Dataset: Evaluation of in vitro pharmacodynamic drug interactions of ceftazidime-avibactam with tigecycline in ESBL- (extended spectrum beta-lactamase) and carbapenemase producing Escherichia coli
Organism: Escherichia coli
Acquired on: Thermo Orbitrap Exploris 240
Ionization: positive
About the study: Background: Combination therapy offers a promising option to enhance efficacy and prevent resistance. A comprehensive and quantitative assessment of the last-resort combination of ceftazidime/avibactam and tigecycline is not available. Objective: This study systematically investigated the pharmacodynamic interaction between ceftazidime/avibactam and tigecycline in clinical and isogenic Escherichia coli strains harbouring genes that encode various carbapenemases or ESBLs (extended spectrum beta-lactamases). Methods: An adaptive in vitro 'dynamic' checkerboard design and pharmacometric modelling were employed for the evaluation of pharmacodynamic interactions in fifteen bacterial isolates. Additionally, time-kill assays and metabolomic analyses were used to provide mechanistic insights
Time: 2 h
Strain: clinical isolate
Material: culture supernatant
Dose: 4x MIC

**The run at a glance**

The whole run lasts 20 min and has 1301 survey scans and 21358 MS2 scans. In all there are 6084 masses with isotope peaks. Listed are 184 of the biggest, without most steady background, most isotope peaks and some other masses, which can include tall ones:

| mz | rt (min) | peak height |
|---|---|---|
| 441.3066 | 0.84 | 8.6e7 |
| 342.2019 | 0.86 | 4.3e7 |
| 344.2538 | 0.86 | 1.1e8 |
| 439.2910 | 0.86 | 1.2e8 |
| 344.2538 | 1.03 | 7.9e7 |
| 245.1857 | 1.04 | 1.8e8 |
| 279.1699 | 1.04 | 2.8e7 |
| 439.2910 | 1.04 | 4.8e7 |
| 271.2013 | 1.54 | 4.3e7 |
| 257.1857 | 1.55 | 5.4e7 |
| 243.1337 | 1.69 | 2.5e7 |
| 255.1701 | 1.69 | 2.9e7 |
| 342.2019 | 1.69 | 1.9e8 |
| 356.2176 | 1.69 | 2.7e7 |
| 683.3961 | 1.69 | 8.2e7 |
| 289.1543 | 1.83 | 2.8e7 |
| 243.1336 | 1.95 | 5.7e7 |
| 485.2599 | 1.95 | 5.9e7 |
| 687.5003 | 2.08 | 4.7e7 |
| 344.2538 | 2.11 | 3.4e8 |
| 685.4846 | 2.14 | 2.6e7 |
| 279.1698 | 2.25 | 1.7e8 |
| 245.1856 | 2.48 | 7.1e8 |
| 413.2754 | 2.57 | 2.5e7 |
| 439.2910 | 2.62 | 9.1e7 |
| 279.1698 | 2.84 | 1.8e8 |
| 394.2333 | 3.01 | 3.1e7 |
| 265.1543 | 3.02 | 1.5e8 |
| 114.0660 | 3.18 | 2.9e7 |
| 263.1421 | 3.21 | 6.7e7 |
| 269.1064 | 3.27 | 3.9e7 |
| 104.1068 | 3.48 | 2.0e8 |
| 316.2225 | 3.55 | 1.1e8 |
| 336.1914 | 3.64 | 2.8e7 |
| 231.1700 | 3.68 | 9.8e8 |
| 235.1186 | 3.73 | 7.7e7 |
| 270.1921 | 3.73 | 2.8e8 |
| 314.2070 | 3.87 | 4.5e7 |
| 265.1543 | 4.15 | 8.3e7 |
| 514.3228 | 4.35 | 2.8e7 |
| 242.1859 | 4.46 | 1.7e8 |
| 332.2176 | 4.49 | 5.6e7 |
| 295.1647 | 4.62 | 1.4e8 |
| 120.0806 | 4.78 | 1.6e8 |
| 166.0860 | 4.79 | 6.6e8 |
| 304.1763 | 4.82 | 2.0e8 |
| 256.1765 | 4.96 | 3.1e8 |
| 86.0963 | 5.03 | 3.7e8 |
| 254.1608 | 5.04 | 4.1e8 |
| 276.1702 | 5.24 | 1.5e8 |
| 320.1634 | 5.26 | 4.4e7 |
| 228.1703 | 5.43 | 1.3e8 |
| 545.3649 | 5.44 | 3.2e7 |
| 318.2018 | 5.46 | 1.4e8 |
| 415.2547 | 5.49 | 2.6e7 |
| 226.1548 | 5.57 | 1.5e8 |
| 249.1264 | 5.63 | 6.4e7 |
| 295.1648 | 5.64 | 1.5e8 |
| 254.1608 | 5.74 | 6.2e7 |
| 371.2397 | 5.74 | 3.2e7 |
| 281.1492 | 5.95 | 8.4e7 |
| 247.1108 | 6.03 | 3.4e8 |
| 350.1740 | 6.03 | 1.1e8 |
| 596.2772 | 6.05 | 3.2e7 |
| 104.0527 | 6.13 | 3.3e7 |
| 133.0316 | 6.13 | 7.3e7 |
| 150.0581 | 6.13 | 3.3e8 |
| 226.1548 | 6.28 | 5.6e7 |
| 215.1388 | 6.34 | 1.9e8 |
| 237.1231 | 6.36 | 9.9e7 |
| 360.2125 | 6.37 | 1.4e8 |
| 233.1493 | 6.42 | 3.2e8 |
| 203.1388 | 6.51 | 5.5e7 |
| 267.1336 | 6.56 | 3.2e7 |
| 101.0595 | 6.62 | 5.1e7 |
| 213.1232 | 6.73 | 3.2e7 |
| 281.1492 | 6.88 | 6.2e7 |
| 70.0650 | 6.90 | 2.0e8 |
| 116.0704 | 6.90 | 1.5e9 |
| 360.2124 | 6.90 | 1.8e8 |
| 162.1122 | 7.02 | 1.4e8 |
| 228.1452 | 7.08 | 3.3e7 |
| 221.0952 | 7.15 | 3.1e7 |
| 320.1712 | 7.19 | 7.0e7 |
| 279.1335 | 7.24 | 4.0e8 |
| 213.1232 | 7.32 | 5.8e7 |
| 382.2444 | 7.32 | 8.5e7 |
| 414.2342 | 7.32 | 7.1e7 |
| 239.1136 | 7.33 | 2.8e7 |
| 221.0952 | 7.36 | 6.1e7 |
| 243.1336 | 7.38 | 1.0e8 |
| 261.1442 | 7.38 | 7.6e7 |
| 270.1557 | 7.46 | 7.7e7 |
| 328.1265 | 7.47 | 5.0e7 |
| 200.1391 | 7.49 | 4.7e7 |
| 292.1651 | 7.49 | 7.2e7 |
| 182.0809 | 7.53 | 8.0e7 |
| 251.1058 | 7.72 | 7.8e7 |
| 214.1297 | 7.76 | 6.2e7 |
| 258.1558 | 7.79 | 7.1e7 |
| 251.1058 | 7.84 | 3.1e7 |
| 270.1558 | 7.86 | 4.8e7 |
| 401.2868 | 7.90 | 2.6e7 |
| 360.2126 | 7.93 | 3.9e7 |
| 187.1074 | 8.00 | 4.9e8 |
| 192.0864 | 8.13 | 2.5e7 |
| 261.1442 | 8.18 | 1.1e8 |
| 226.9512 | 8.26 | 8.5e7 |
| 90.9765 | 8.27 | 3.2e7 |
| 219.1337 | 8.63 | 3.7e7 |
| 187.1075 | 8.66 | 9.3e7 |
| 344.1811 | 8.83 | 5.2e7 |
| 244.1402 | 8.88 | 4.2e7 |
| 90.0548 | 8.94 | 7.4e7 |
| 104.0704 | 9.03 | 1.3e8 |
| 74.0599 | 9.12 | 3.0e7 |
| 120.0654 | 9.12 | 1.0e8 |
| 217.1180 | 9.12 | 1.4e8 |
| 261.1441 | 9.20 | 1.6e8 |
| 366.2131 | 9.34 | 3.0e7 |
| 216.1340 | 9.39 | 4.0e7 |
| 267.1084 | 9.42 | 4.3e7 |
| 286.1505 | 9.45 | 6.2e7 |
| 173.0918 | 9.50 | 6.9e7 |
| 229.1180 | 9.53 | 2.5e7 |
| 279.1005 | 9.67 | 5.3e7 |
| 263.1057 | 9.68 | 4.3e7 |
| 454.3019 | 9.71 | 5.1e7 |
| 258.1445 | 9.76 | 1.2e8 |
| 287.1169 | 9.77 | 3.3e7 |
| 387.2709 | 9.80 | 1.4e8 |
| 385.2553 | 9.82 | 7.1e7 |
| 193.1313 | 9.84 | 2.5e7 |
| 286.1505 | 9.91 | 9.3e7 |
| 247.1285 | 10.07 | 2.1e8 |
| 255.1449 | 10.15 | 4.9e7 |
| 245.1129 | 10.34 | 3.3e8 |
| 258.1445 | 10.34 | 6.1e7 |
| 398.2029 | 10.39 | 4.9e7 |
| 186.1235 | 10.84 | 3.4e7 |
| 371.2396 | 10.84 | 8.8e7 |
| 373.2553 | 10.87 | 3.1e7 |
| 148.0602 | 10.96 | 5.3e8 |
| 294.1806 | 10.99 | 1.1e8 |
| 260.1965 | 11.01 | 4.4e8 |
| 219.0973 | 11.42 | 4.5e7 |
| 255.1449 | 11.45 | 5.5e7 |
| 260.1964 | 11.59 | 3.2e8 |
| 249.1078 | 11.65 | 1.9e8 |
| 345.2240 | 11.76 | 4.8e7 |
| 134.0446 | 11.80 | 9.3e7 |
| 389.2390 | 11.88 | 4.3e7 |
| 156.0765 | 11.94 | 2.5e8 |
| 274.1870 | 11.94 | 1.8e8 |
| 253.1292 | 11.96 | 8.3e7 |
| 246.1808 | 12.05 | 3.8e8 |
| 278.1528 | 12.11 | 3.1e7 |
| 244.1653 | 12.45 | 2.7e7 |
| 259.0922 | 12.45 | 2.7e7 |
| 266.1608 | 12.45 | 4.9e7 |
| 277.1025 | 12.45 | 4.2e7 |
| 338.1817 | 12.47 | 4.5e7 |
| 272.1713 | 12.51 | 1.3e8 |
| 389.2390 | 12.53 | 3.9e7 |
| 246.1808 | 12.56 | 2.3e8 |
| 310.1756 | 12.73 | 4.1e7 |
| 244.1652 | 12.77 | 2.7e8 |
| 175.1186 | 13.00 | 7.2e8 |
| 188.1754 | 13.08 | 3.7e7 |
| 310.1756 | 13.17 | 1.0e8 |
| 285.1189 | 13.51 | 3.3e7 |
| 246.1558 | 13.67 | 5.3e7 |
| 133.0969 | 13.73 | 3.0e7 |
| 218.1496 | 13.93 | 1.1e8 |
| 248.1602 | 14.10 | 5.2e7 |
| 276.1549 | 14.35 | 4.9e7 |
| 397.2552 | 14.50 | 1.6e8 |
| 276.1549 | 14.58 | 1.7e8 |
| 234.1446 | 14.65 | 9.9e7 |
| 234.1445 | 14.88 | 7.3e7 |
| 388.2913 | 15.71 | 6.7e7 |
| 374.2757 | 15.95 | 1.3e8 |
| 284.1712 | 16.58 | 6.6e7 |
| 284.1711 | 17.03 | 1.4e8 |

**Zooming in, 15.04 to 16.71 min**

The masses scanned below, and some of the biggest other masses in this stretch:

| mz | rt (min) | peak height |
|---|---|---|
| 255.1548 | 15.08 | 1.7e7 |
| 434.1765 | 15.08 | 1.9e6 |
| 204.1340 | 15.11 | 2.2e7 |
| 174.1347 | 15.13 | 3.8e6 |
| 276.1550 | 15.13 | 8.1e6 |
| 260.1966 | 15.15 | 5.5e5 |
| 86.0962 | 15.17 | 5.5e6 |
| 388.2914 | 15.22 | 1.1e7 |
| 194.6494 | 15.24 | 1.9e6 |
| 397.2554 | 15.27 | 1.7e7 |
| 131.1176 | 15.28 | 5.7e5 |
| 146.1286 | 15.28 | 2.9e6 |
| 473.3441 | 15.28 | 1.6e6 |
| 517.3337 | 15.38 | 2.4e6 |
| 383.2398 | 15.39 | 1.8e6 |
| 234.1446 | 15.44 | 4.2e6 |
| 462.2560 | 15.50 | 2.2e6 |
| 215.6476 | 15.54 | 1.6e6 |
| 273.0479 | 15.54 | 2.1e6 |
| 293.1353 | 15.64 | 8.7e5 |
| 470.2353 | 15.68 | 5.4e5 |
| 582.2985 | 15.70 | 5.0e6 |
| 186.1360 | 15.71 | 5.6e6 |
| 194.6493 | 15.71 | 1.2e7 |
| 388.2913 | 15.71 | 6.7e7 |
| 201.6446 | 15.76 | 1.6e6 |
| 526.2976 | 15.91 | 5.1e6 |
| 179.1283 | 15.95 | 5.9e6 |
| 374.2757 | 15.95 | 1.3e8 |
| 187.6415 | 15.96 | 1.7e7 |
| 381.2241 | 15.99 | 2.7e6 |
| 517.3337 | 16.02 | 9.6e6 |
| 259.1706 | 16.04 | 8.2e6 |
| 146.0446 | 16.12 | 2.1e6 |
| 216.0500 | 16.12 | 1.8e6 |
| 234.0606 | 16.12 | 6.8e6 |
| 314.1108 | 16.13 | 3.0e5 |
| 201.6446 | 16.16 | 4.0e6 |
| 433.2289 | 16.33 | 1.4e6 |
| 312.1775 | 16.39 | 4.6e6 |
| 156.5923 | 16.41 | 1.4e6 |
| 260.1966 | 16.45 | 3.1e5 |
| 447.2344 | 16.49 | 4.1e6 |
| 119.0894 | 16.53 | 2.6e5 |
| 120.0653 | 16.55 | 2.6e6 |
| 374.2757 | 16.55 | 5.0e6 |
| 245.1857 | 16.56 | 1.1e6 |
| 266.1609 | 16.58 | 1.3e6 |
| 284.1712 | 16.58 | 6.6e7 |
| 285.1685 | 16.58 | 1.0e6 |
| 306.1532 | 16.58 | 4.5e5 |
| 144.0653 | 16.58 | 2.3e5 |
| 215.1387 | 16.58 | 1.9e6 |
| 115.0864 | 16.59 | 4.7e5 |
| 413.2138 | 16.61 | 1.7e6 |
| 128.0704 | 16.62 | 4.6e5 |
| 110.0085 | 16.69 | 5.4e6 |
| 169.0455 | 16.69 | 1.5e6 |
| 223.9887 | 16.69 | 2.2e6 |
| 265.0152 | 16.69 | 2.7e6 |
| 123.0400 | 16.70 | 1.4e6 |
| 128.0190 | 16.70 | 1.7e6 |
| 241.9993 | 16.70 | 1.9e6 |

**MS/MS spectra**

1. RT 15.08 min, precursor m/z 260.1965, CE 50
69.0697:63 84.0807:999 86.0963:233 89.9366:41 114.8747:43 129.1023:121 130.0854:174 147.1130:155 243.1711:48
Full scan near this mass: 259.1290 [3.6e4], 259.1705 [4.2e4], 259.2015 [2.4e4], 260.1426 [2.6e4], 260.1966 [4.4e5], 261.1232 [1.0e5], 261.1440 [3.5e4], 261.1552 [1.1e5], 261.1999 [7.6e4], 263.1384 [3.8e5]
Assigned ions: 147.1130 C6H15N2O2+, 130.0854 C6H12NO2+, 129.1023 C6H13N2O+, 86.0963 C5H12N+, 84.0807 C5H10N+. Level 2: H-Lys-Leu-OH | C12H25N3O3 | [M+H]+ | CC(C)CC(NC(=O)C(N)CCCCN)C(=O)O Ambiguous: isoleucyl-lysine (CCC(C)C(N)C(=O)NC(CCCCN)C(=O)O) fits too. Compound class: Organic acids and derivatives / Carboxylic acids and derivatives.

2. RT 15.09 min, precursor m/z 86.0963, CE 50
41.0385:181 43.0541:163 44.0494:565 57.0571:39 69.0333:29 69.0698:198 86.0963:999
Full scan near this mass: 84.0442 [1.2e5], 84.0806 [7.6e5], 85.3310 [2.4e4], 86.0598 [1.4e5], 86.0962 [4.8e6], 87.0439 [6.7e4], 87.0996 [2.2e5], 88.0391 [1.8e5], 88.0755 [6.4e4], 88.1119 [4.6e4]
Peaks explained: 69.0698 C5H9+, 44.0494 C2H6N+, 43.0541 C3H7+, 41.0385 C3H5+. The ion is C5H12N+. Confidence 1.00.

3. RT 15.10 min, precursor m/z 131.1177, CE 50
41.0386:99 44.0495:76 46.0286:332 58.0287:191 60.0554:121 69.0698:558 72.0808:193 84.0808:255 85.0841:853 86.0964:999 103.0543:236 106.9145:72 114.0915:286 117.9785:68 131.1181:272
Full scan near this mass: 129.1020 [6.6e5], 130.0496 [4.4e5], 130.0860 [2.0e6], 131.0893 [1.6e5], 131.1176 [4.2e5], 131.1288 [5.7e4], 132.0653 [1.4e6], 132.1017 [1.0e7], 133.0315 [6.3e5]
Assigned product ions: 86.0964 C5H12N+, 69.0698 C5H9+, 46.0286 CH4NO+. Likely formula C6H14N2O ([M+H]+, ion C6H15N2O+). Confidence 0.95. Likely class: Carboxylic acids and derivatives.
Structure candidates for C6H14N2O [M+H]+, most likely first:
  N-(5-aminopentyl)formamide, NCCCCCNC=O, p=45%
  none of these, p=55%

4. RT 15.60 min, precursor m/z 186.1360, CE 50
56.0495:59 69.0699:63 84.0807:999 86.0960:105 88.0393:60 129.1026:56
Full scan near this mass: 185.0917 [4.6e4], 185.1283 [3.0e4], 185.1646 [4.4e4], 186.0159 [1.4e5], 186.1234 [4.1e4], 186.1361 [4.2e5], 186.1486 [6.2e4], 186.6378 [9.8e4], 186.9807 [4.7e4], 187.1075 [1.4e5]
Formula: undetermined. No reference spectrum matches.

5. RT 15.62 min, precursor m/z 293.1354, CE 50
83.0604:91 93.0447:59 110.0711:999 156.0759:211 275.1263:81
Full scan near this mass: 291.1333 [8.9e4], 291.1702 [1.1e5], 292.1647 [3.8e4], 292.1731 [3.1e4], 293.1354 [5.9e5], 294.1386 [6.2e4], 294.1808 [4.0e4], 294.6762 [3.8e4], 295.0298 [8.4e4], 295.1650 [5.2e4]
Peaks explained: 156.0759 C6H10N3O2+, 110.0711 C5H8N3+, 83.0604 C4H7N2+. [M+H]+ of C12H16N6O3; probably His-his, NC(Cc1c[nH]cn1)C(=O)NC(Cc1c[nH]cn1)C(=O)O or a near isomer. Confidence 0.77. Likely class: Carboxylic acids and derivatives.

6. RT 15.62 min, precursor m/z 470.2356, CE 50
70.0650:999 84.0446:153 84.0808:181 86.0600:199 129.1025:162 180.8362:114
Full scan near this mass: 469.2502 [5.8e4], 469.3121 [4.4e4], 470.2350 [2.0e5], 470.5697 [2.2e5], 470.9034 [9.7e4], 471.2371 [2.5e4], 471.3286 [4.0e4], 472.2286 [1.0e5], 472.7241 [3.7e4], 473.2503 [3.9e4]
Fragments with one fitting formula: 129.1025 C6H13N2O+, 86.0600 C4H8NO+, 84.0808 C5H10N+, 84.0446 C4H6NO+, 70.0650 C4H8N+. Possible markers: 84.0808 (lysine or pipecolate immonium), 84.0446 (glutamate or glutamine fragment), 70.0650 (proline immonium). Formula: undetermined. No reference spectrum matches. The spectrum may be mixed.

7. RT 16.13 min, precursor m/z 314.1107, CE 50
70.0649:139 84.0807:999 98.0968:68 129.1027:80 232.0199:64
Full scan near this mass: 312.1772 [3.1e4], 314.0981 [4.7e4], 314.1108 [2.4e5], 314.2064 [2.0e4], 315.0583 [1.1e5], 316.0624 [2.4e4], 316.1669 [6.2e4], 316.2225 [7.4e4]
Likely formula C11H21N3O5 ([M+K]+, ion C11H21KN3O5+). Confidence 0.91. Likely class: Carboxylic acids and derivatives. This ion alone may not settle the call.

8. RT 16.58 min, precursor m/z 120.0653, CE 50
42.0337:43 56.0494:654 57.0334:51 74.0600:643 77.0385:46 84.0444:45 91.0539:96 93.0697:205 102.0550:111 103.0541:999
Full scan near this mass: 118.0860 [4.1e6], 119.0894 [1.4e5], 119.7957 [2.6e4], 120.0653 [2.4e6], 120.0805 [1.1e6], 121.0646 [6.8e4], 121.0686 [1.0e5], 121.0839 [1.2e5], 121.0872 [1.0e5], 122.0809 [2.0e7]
Neutral losses: H2O to 102.0550, CH2O2 to 74.0600, CH2O2 + H2O to 56.0494. Fragment formulas: 74.0600 C3H8NO+, 56.0494 C3H6N+. The ion is C4H10NO3+. Confidence 1.00. Likely class: Carboxylic acids and derivatives.

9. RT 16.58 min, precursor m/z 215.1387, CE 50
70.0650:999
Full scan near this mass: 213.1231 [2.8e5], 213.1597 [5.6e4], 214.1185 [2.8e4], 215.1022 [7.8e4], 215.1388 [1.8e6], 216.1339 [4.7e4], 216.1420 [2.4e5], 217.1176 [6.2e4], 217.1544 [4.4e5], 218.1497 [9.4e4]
[M+H]+ of C10H18N2O3; probably H-Pro-Val-OH, CC(C)C(NC(=O)C1CCCN1)C(=O)O or a near isomer. Confidence 0.78. Likely class: Carboxylic acids and derivatives.

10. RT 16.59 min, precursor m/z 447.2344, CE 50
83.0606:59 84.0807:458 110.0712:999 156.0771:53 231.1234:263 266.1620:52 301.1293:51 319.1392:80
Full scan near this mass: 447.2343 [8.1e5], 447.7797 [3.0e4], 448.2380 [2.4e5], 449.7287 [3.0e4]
[M+H]+ of C21H30N6O5; probably NCCCCC(N)C(=O)NC(Cc1cnc[nH]1)C(=O)NC(Cc1ccc(O)cc1)C(=O)O or a near isomer. Confidence 0.73. Likely class: Polypeptides.

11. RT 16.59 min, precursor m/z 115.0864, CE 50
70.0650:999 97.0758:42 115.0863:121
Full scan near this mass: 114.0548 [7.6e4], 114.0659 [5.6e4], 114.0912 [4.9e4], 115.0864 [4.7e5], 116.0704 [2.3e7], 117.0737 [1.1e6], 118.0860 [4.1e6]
Neutral losses: CH3NO to 70.0650. Assigned ions: 97.0758 C5H9N2+, 70.0650 C4H8N+. The ion is C5H11N2O+. Confidence 1.00. Likely class: Carboxylic acids and derivatives.

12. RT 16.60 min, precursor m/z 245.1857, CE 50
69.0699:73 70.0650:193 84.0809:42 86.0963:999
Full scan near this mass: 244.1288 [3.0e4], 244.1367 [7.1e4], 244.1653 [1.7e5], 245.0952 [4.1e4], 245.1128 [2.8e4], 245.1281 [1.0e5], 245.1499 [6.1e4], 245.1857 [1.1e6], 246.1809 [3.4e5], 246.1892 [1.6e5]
Fragments: 86.0963 C5H12N+, 84.0809 C5H10N+, 70.0650 C4H8N+, 69.0699 C5H9+. Tentatively H-Leu-Ile-OH, CCC(C)C(NC(=O)C(N)CC(C)C)C(=O)O or a related isomer (C12H24N2O3, [M+H]+). Confidence 0.57. Likely class: Carboxylic acids and derivatives.

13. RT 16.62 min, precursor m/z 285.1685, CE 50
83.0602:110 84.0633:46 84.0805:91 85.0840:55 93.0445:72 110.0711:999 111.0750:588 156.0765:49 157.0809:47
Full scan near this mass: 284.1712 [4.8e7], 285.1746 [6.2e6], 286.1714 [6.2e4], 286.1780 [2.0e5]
Fragments with one fitting formula: 110.0711 C5H8N3+, 93.0445 C5H5N2+, 84.0805 C5H10N+, 83.0602 C4H7N2+. Possible markers: 110.0711 (histidine immonium). Formula: undetermined. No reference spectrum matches. The spectrum may be mixed.

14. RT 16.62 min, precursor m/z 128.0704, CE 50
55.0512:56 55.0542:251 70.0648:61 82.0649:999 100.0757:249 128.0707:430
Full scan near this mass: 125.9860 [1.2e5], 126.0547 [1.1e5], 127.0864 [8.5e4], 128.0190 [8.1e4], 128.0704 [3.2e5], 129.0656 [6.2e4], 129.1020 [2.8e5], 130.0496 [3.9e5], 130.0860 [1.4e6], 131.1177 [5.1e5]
Neutral losses: CO to 100.0757, CH2O2 to 82.0649. Assigned ions: 82.0649 C5H8N+, 55.0542 C4H7+. Likely formula C6H9NO2 ([M+H]+, ion C6H10NO2+). Confidence 0.75. Likely class: Carboxylic acids and derivatives.

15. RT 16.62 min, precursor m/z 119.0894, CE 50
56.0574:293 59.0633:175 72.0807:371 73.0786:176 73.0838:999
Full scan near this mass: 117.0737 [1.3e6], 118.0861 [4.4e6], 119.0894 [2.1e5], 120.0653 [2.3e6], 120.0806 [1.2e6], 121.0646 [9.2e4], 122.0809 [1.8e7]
Neutral losses: CH2O2 to 73.0838. Formula: undetermined. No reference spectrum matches.

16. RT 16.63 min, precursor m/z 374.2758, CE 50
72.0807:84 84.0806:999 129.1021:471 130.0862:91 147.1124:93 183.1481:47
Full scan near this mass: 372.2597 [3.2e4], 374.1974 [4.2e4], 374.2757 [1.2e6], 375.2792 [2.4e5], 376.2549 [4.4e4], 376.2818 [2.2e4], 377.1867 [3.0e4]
Fragments: 183.1481 C10H19N2O+, 147.1124 C6H15N2O2+, 130.0862 C6H12NO2+, 129.1021 C6H13N2O+, 84.0806 C5H10N+, 72.0807 C4H10N+. Tentatively lysylvalyllysine, CC(C)C(NC(=O)C(N)CCCCN)C(=O)NC(CCCCN)C(=O)O or a related isomer (C17H35N5O4, [M+H]+). Confidence 0.52. Likely class: Polypeptides.

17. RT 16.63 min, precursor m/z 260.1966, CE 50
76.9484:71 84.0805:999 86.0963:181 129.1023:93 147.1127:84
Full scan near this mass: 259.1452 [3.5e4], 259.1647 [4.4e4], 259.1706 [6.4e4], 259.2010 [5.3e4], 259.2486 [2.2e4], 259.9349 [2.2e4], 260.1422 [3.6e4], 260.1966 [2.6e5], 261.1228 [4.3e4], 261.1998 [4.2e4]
Tentatively leucyllysine, CC(C)CC(N)C(=O)NC(CCCCN)C(=O)O or a related isomer (C12H25N3O3, [M+H]+). Confidence 0.51. Likely class: Carboxylic acids and derivatives.

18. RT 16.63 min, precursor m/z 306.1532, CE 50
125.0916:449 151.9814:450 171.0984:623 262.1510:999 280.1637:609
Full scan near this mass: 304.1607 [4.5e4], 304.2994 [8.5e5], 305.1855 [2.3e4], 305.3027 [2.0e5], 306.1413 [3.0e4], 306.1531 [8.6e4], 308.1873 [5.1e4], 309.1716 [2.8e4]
Ion formula probably C12H21N5NaO3+. A better scan would help confirm this.

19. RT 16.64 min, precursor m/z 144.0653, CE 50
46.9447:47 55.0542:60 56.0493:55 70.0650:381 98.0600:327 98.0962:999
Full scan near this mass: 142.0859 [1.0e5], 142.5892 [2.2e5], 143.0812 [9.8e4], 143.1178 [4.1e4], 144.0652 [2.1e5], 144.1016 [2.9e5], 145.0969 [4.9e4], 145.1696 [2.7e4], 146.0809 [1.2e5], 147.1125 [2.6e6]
Neutral losses: CH2O2 to 98.0600, C2H2O3 to 70.0650. Assigned product ions: 98.0600 C5H8NO+, 70.0650 C4H8N+, 56.0493 C3H6N+, 55.0542 C4H7+. Likely formula C6H9NO3 ([M+H]+, ion C6H10NO3+). The spectrum may be mixed.

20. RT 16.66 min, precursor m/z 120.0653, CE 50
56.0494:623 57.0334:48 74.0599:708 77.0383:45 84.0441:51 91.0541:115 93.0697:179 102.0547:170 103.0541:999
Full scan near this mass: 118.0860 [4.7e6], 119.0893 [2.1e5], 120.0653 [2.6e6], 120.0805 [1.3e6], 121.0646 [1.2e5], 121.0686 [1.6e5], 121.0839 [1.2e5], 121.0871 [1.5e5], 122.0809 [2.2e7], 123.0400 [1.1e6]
Neutral losses: H2O to 102.0547, CH2O2 to 74.0599, CH2O2 + H2O to 56.0494. Peaks explained: 102.0547 C4H8NO2+, 84.0441 C4H6NO+, 74.0599 C3H8NO+, 56.0494 C3H6N+. The ion is C4H10NO3+. Confidence 1.00. Likely class: Carboxylic acids and derivatives.

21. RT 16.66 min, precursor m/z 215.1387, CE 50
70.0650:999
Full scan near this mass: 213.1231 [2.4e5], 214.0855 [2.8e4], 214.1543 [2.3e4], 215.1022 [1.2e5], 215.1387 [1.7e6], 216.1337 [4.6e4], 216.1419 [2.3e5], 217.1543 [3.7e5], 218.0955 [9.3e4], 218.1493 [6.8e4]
[M+H]+ of C10H18N2O3; probably H-Pro-Val-OH, CC(C)C(NC(=O)C1CCCN1)C(=O)O or a near isomer. Confidence 0.78. Likely class: Carboxylic acids and derivatives.

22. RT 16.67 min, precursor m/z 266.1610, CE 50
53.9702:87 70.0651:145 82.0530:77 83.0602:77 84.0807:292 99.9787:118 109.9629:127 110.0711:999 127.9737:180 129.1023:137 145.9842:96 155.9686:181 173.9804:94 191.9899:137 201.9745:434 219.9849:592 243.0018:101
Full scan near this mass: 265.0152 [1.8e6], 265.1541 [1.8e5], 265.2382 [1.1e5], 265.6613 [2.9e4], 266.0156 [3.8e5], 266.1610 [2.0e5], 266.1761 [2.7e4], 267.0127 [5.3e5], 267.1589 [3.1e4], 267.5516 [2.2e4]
The ion is C12H20N5O2+. This ion alone may not settle the call. Some main peaks are unassigned, so the spectrum may be mixed. The spectrum may be mixed.

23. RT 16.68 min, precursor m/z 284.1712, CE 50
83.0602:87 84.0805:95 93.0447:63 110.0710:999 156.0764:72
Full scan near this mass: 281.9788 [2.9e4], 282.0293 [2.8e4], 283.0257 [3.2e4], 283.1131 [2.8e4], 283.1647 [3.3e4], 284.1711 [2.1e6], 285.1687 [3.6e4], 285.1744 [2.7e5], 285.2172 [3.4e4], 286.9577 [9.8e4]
Tentatively Histidinyl-Lysine, NCCCCC(NC(=O)C(N)Cc1c[nH]cn1)C(=O)O or a related isomer (C12H21N5O3, [M+H]+). Confidence 0.51. Likely class: Carboxylic acids and derivatives.
Structure candidates for C12H21N5O3 [M+H]+, most likely first:
  Histidinyl-Lysine, NCCCCC(NC(=O)C(N)Cc1c[nH]cn1)C(=O)O, p=33%
  lysylhistidine, NCCCCC(N)C(=O)NC(Cc1cnc[nH]1)C(=O)O, p=14%
  none of these, p=53%

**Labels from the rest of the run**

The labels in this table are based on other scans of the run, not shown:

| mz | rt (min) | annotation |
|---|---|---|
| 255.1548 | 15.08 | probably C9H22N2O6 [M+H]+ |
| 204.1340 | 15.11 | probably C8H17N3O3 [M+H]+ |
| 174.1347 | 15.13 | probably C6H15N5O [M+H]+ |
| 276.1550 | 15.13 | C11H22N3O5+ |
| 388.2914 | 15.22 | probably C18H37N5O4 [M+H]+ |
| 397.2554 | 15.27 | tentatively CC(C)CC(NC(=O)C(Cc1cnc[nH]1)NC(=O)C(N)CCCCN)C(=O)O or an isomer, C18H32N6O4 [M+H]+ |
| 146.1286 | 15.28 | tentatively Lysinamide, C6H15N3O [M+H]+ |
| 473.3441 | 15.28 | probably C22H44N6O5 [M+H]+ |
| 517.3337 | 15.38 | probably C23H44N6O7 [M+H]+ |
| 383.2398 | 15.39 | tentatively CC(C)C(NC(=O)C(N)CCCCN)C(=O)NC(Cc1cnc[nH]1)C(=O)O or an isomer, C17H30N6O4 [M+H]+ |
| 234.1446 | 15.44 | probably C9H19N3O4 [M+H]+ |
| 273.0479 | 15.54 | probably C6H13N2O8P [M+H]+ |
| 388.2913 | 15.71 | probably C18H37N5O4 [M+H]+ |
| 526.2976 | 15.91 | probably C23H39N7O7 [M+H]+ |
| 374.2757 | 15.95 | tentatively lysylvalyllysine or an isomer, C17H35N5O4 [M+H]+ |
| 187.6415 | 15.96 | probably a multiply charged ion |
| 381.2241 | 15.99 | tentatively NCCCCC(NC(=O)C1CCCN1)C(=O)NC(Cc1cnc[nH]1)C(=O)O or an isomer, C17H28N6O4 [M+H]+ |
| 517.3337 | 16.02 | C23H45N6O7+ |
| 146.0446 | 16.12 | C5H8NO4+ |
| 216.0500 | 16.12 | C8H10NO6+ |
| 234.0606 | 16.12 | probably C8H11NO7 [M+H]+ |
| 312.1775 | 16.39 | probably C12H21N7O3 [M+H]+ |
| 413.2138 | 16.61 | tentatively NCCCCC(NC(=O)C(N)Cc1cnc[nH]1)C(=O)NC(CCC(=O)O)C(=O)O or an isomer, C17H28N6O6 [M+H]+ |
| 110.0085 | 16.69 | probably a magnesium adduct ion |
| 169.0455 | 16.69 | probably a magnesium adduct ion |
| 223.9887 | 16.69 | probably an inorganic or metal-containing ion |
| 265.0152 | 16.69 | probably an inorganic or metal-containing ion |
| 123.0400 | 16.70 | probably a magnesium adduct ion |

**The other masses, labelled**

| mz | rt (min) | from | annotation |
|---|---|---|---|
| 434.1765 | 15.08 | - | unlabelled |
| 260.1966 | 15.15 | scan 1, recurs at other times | putatively H-Lys-Leu-OH or an isomer, C12H25N3O3 [M+H]+ (perhaps background, or a peak's tail) |
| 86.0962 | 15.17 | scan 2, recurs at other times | C5H12N+ (perhaps background, or a peak's tail) |
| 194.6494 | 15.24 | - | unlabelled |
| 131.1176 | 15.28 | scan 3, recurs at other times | probably C6H14N2O [M+H]+ (perhaps background, or a peak's tail) |
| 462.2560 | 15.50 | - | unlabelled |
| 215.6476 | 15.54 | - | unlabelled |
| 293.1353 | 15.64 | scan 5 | likely His-his or an isomer, C12H16N6O3 [M+H]+ |
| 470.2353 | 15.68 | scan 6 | unlabelled |
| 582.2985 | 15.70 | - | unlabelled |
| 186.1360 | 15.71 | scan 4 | unlabelled |
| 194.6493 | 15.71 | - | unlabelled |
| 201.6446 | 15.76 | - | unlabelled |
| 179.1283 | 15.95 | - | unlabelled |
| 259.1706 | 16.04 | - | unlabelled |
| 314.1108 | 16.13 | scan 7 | probably C11H21N3O5 [M+K]+ |
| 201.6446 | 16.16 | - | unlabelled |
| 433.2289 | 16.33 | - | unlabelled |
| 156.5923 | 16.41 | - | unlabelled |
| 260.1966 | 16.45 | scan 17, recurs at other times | tentatively leucyllysine or an isomer, C12H25N3O3 [M+H]+ (perhaps background, or a peak's tail) |
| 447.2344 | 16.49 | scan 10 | likely NCCCCC(N)C(=O)NC(Cc1cnc[nH]1)C(=O)NC(Cc1ccc(O)cc1)C(=O)O or an isomer, C21H30N6O5 [M+H]+ |
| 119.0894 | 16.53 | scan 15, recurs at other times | unlabelled (perhaps background, or a peak's tail) |
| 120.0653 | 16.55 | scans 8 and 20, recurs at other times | C4H10NO3+ (perhaps background, or a peak's tail) |
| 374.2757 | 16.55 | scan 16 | tentatively lysylvalyllysine or an isomer, C17H35N5O4 [M+H]+ |
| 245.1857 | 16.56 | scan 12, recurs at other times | tentatively H-Leu-Ile-OH or an isomer, C12H24N2O3 [M+H]+ (perhaps background, or a peak's tail) |
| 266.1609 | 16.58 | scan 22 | probably C12H20N5O2+ (the spectrum may be mixed) |
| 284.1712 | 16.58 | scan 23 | tentatively Histidinyl-Lysine or an isomer, C12H21N5O3 [M+H]+ |
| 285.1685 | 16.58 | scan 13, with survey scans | probably an isotope peak of 284.1712 |
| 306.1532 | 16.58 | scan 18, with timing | probably [M+Na]+ of the molecule that gives 284.1712 (tentatively Histidinyl-Lysine or an isomer) |
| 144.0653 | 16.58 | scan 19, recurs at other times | probably C6H9NO3 [M+H]+ (the spectrum may be mixed) (perhaps background, or a peak's tail) |
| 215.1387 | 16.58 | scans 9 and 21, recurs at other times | likely H-Pro-Val-OH or an isomer, C10H18N2O3 [M+H]+ (perhaps background, or a peak's tail) |
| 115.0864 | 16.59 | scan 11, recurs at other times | C5H11N2O+ (perhaps background, or a peak's tail) |
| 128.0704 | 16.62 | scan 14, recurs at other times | probably C6H9NO2 [M+H]+ (perhaps background, or a peak's tail) |
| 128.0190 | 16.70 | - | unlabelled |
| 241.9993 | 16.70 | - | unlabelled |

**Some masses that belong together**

- At 16.58 min, 2 masses probably come from one molecule, tentatively Histidinyl-Lysine or an isomer (C12H21N5O3): 284.1712 [M+H]+ and 306.1532 [M+Na]+.